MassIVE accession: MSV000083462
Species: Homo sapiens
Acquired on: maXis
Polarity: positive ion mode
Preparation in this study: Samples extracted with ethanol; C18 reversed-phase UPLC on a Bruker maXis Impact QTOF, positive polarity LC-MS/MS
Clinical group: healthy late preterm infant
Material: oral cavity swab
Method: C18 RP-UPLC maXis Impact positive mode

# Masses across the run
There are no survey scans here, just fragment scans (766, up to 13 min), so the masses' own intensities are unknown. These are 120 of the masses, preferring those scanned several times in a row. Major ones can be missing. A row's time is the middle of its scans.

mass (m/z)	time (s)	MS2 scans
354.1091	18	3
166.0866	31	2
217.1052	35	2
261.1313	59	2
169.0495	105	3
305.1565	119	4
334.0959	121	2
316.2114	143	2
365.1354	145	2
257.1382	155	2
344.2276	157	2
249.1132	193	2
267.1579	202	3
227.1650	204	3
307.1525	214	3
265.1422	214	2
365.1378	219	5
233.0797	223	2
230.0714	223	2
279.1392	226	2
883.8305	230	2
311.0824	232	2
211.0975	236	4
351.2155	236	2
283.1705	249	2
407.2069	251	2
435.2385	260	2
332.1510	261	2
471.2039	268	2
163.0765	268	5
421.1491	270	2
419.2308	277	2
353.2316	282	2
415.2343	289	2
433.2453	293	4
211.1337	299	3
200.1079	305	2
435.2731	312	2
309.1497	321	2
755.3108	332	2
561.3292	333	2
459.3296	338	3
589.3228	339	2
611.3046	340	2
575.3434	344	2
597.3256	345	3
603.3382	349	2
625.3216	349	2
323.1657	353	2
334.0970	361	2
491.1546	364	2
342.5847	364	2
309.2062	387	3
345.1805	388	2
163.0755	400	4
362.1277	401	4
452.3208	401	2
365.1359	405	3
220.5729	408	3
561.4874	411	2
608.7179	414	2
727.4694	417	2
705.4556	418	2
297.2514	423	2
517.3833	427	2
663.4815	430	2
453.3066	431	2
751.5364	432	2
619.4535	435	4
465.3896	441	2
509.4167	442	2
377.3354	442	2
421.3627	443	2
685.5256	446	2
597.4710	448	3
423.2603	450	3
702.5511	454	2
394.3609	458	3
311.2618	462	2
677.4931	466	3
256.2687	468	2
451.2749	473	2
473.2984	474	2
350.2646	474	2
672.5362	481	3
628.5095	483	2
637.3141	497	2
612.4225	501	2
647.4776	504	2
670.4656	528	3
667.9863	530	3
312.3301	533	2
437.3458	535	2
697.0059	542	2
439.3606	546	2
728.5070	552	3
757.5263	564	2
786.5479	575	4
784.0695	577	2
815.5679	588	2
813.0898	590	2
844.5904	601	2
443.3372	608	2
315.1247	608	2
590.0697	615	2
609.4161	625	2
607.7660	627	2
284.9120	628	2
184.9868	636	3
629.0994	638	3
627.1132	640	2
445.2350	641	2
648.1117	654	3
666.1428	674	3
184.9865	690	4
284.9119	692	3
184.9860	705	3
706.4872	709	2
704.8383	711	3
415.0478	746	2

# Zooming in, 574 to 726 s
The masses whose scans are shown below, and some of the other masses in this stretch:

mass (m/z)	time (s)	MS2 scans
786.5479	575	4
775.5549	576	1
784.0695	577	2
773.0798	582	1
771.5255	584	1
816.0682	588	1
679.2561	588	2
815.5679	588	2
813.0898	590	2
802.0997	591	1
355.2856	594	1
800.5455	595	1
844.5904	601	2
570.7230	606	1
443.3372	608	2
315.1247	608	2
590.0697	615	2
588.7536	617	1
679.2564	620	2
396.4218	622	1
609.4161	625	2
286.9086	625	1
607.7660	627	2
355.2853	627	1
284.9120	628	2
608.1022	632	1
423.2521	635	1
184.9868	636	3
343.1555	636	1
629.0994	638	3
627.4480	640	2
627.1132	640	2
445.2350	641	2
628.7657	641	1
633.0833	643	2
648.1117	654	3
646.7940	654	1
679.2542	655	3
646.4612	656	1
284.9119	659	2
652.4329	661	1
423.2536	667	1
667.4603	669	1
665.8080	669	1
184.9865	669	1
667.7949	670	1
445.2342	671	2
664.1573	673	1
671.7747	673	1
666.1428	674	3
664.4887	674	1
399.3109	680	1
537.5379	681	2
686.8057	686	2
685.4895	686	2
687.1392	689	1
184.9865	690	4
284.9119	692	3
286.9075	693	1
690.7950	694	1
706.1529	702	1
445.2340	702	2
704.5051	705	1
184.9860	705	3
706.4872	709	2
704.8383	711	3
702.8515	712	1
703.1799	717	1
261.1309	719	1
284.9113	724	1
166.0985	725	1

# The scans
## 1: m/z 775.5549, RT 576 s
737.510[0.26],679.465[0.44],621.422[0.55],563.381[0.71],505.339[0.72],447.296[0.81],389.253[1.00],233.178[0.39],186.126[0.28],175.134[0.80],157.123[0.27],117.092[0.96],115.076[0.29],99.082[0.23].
Low-mass fragments fit 115.076 C6H11O2+. No formula scored well. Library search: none.

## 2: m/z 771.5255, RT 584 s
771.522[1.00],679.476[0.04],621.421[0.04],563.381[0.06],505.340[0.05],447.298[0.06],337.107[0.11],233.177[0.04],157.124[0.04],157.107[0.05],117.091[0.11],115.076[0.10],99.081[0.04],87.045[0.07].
Low-mass fragments fit 117.091 C6H13O2+, 115.076 C6H11O2+, 99.081 C6H11O+, 87.045 C4H7O2+. No formula scored well. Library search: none.

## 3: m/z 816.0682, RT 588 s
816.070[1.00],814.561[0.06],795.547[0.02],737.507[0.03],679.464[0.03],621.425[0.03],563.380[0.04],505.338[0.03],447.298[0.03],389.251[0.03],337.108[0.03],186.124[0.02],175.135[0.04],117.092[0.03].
Low-mass fragments fit 117.092 C6H13O2+. No formula scored well. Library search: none.

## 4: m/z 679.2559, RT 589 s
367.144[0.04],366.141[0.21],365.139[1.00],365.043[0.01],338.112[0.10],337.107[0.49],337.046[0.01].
Ranked ion formulas (unconfirmed): C28H43N2O17+ 0.13. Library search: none.

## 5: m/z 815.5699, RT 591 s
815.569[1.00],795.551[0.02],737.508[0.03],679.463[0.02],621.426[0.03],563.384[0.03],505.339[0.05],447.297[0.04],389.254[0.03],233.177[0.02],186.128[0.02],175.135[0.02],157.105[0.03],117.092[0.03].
No formula scored well. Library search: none.

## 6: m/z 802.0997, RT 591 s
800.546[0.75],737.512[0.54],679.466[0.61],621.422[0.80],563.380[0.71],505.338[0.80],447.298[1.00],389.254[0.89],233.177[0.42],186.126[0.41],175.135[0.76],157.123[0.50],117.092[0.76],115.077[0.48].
Low-mass fragments fit 157.123 C9H17O2+. No formula scored well. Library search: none.

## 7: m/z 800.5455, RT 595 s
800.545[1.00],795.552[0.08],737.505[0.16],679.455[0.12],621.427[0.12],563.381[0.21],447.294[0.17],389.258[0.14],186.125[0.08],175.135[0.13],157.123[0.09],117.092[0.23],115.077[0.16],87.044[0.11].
Best ion formula, uncertain: C41H80NNaO10P+. Another ion of the same compound would help confirm this.

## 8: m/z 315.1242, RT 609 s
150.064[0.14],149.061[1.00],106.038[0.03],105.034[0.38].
[M+H]+ of C18H18O5; probably Diethylene glycol dibenzoate, O=C(OCCOCCOC(=O)c1ccccc1)c1ccccc1 or a near isomer.
Structure candidates for C18H18O5 [M+H]+, most likely first:
Diethylene glycol dibenzoate, O=C(OCCOCCOC(=O)c1ccccc1)c1ccccc1 42%
none of these 58%
Peak formulas, by exact mass:
m/z 105.034 C7H5O+
m/z 149.061 C9H9O2+

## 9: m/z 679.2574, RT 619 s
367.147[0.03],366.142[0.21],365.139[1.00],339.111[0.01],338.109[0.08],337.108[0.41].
Ranked ion formulas (unconfirmed): C33H43O15+ 0.17. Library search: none.

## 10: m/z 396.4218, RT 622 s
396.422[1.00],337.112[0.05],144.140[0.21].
Ion formula C26H54NO+; adduct and structure open. A better scan would help confirm this.

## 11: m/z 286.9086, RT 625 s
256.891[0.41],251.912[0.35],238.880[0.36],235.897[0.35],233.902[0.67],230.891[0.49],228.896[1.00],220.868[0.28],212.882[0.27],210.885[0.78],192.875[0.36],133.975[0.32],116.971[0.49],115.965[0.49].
Reads as inorganic or metal-containing ion.

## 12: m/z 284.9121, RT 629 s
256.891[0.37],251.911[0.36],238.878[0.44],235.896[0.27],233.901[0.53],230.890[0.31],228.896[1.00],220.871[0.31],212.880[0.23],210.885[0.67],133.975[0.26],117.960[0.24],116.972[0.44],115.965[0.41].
Reads as inorganic or metal-containing ion.

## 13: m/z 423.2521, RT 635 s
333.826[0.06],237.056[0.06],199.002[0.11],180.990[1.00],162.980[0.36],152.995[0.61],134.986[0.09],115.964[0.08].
Tentatively dibutyl 2-dibutoxyphosphorylbutanedioate, CCCCOC(=O)CC(C(=O)OCCCC)P(=O)(OCCCC)OCCCC (C20H39O7P, [M+H]+).
Structure candidates for C20H39O7P [M+H]+, most likely first:
dibutyl 2-dibutoxyphosphorylbutanedioate, CCCCOC(=O)CC(C(=O)OCCCC)P(=O)(OCCCC)OCCCC 63%
none of these 37%
Peak formulas, by exact mass:
m/z 152.995 C3H6O5P+
m/z 162.980 C4H4O5P+
m/z 180.990 C4H6O6P+

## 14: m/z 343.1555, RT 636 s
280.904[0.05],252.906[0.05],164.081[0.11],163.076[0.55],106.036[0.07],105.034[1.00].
Best ion formula, uncertain: C20H23O5+. Another ion of the same compound would help confirm this.
Peak formulas, by exact mass:
m/z 105.034 C7H5O+

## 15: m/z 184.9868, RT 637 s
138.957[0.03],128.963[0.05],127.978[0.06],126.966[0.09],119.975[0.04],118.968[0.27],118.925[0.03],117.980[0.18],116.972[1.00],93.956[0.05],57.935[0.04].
Reads as inorganic or metal-containing ion.

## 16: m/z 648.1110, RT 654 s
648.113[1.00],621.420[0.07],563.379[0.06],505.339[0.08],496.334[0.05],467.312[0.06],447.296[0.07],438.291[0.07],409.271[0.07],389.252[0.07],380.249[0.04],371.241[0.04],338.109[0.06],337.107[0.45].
No formula scored well. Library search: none.

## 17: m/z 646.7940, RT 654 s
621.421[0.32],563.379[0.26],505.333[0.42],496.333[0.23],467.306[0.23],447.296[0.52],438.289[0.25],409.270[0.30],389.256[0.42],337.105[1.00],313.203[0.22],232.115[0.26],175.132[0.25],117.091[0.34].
Low-mass fragments fit 117.091 C6H13O2+. No formula scored well. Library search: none.

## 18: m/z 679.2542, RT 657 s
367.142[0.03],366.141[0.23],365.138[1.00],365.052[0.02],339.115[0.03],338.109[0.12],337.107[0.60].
Ranked ion formulas (unconfirmed): C40H39O10+ 0.31. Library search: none.

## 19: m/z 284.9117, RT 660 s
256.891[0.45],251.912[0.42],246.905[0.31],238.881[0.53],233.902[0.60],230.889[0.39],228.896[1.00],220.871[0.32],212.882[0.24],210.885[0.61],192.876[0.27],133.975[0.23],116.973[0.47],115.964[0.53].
Reads as inorganic or metal-containing ion.

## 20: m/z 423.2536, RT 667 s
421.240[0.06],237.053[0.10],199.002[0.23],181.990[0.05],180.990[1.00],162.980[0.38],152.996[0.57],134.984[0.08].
C20H40O7P+; most likely C20H39O7P as [M+H]+. No structure assigned. A better scan would help confirm this.
Structure candidates for C20H39O7P [M+H]+, most likely first:
dibutyl 2-dibutoxyphosphorylbutanedioate, CCCCOC(=O)CC(C(=O)OCCCC)P(=O)(OCCCC)OCCCC 45%
none of these 55%
Peak formulas, by exact mass:
m/z 134.984 C3H4O4P+
m/z 152.996 C3H6O5P+
m/z 180.990 C4H6O6P+
m/z 237.053 C8H14O6P+

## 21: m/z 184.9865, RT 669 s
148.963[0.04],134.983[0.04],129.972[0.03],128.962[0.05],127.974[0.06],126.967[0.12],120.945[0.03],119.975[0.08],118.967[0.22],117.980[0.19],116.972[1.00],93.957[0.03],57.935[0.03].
Reads as inorganic or metal-containing ion.

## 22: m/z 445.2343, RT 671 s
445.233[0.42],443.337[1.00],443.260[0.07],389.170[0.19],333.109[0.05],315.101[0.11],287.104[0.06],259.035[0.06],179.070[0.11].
Comes out with scan 20, and together they fit one molecule, C20H39O7P, as [M+H]+ there and [M+Na]+ here. That would make the ion C20H39NaO7P+.

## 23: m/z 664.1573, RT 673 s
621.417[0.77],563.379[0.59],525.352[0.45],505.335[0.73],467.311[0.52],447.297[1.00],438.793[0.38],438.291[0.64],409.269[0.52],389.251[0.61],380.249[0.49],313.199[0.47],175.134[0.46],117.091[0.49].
Low-mass fragments fit 117.091 C6H13O2+. No formula scored well. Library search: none.

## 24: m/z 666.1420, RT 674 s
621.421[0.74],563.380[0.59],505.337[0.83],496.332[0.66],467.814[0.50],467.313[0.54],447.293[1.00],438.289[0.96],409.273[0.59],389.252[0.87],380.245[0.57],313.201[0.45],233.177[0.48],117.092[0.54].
No formula scored well. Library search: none.

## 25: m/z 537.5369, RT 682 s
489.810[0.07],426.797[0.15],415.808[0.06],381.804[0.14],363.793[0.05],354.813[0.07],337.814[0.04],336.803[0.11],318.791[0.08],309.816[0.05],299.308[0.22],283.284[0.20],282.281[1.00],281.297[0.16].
Ion formula C34H69N2O2+; adduct and structure open. A better scan would help confirm this.

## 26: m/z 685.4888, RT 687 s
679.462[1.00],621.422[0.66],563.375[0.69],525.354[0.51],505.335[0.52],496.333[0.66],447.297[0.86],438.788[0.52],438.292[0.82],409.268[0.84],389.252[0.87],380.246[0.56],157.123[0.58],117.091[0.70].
Low-mass fragments fit 157.123 C9H17O2+. No formula scored well. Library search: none.

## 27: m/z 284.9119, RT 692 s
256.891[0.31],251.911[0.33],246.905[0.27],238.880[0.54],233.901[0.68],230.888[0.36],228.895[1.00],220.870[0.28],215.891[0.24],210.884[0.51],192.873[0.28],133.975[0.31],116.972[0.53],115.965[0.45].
Reads as inorganic or metal-containing ion.

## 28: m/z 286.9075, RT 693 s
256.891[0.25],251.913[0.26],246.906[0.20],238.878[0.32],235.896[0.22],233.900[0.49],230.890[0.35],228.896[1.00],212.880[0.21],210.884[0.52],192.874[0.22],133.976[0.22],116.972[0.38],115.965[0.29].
Reads as inorganic or metal-containing ion.

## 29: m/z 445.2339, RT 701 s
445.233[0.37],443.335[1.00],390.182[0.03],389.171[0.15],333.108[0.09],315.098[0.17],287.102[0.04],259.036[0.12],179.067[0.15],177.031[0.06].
Best ion formula, uncertain: C20H39NaO7P+.

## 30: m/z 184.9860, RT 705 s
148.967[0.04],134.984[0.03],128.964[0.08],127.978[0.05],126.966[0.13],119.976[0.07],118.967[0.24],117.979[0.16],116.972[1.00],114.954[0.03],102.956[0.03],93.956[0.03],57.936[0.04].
Reads as inorganic or metal-containing ion.

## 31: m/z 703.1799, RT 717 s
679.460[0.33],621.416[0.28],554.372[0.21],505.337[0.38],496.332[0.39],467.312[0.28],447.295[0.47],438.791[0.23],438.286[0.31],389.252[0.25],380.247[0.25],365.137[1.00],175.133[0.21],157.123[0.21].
Low-mass fragments fit 157.123 C9H17O2+. No formula scored well. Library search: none.

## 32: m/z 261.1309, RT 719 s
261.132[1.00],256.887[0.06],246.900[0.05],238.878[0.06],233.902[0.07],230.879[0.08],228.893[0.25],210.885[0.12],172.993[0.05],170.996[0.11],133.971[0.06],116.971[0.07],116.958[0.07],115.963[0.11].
Reads as inorganic or metal-containing ion.

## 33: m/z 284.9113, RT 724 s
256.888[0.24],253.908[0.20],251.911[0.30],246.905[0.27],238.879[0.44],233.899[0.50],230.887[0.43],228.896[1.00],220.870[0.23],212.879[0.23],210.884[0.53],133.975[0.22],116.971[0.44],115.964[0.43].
Reads as inorganic or metal-containing ion.

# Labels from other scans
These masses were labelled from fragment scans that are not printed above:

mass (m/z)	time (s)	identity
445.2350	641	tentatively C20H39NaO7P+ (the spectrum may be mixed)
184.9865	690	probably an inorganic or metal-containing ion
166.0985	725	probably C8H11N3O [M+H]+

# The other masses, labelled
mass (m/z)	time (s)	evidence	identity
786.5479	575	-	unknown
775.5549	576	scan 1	unknown
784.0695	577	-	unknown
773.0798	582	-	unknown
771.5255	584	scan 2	unknown
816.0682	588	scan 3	unknown
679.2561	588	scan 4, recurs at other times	unknown (perhaps background, or a peak's tail)
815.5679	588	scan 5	unknown
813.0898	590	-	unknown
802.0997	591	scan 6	unknown
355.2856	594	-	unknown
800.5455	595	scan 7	tentatively C41H80NNaO10P+
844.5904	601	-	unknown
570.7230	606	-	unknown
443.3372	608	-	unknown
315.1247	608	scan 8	likely Diethylene glycol dibenzoate or an isomer, C18H18O5 [M+H]+, usually a lab contaminant
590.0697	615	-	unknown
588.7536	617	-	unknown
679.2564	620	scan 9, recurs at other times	unknown (perhaps background, or a peak's tail)
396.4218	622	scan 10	probably C26H54NO+
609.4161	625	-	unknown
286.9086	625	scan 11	probably an inorganic or metal-containing ion
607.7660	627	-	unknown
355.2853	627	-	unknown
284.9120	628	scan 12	probably an inorganic or metal-containing ion
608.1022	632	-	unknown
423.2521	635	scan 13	tentatively dibutyl 2-dibutoxyphosphorylbutanedioate, C20H39O7P [M+H]+, usually a lab contaminant
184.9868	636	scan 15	probably an inorganic or metal-containing ion
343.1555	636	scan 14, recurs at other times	tentatively C20H23O5+ (perhaps background, or a peak's tail)
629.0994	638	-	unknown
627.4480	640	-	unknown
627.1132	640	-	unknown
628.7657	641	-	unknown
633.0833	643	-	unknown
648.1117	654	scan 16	unknown
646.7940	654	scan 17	unknown
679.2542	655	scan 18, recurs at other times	unknown (perhaps background, or a peak's tail)
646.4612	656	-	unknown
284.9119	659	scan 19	probably an inorganic or metal-containing ion
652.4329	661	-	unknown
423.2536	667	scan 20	probably C20H39O7P [M+H]+
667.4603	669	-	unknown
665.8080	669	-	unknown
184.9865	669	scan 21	probably an inorganic or metal-containing ion
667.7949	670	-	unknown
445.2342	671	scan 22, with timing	probably [M+Na]+ of the molecule that gives 423.2536 (C20H39O7P)
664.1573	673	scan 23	unknown
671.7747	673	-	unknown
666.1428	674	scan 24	unknown
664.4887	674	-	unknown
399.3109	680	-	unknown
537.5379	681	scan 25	probably C34H69N2O2+
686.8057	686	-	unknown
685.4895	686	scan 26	unknown
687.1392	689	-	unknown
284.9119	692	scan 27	probably an inorganic or metal-containing ion
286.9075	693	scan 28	probably an inorganic or metal-containing ion
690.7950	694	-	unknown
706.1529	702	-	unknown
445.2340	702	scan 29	tentatively C20H39NaO7P+
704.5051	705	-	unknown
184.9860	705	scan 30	probably an inorganic or metal-containing ion
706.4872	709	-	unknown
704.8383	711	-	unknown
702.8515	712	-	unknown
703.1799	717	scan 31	unknown
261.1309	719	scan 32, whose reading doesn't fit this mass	unknown
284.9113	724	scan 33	probably an inorganic or metal-containing ion

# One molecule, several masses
- At 667 s, 2 masses probably come from one molecule, C20H39O7P: 423.2536 [M+H]+ and 445.2342 [M+Na]+.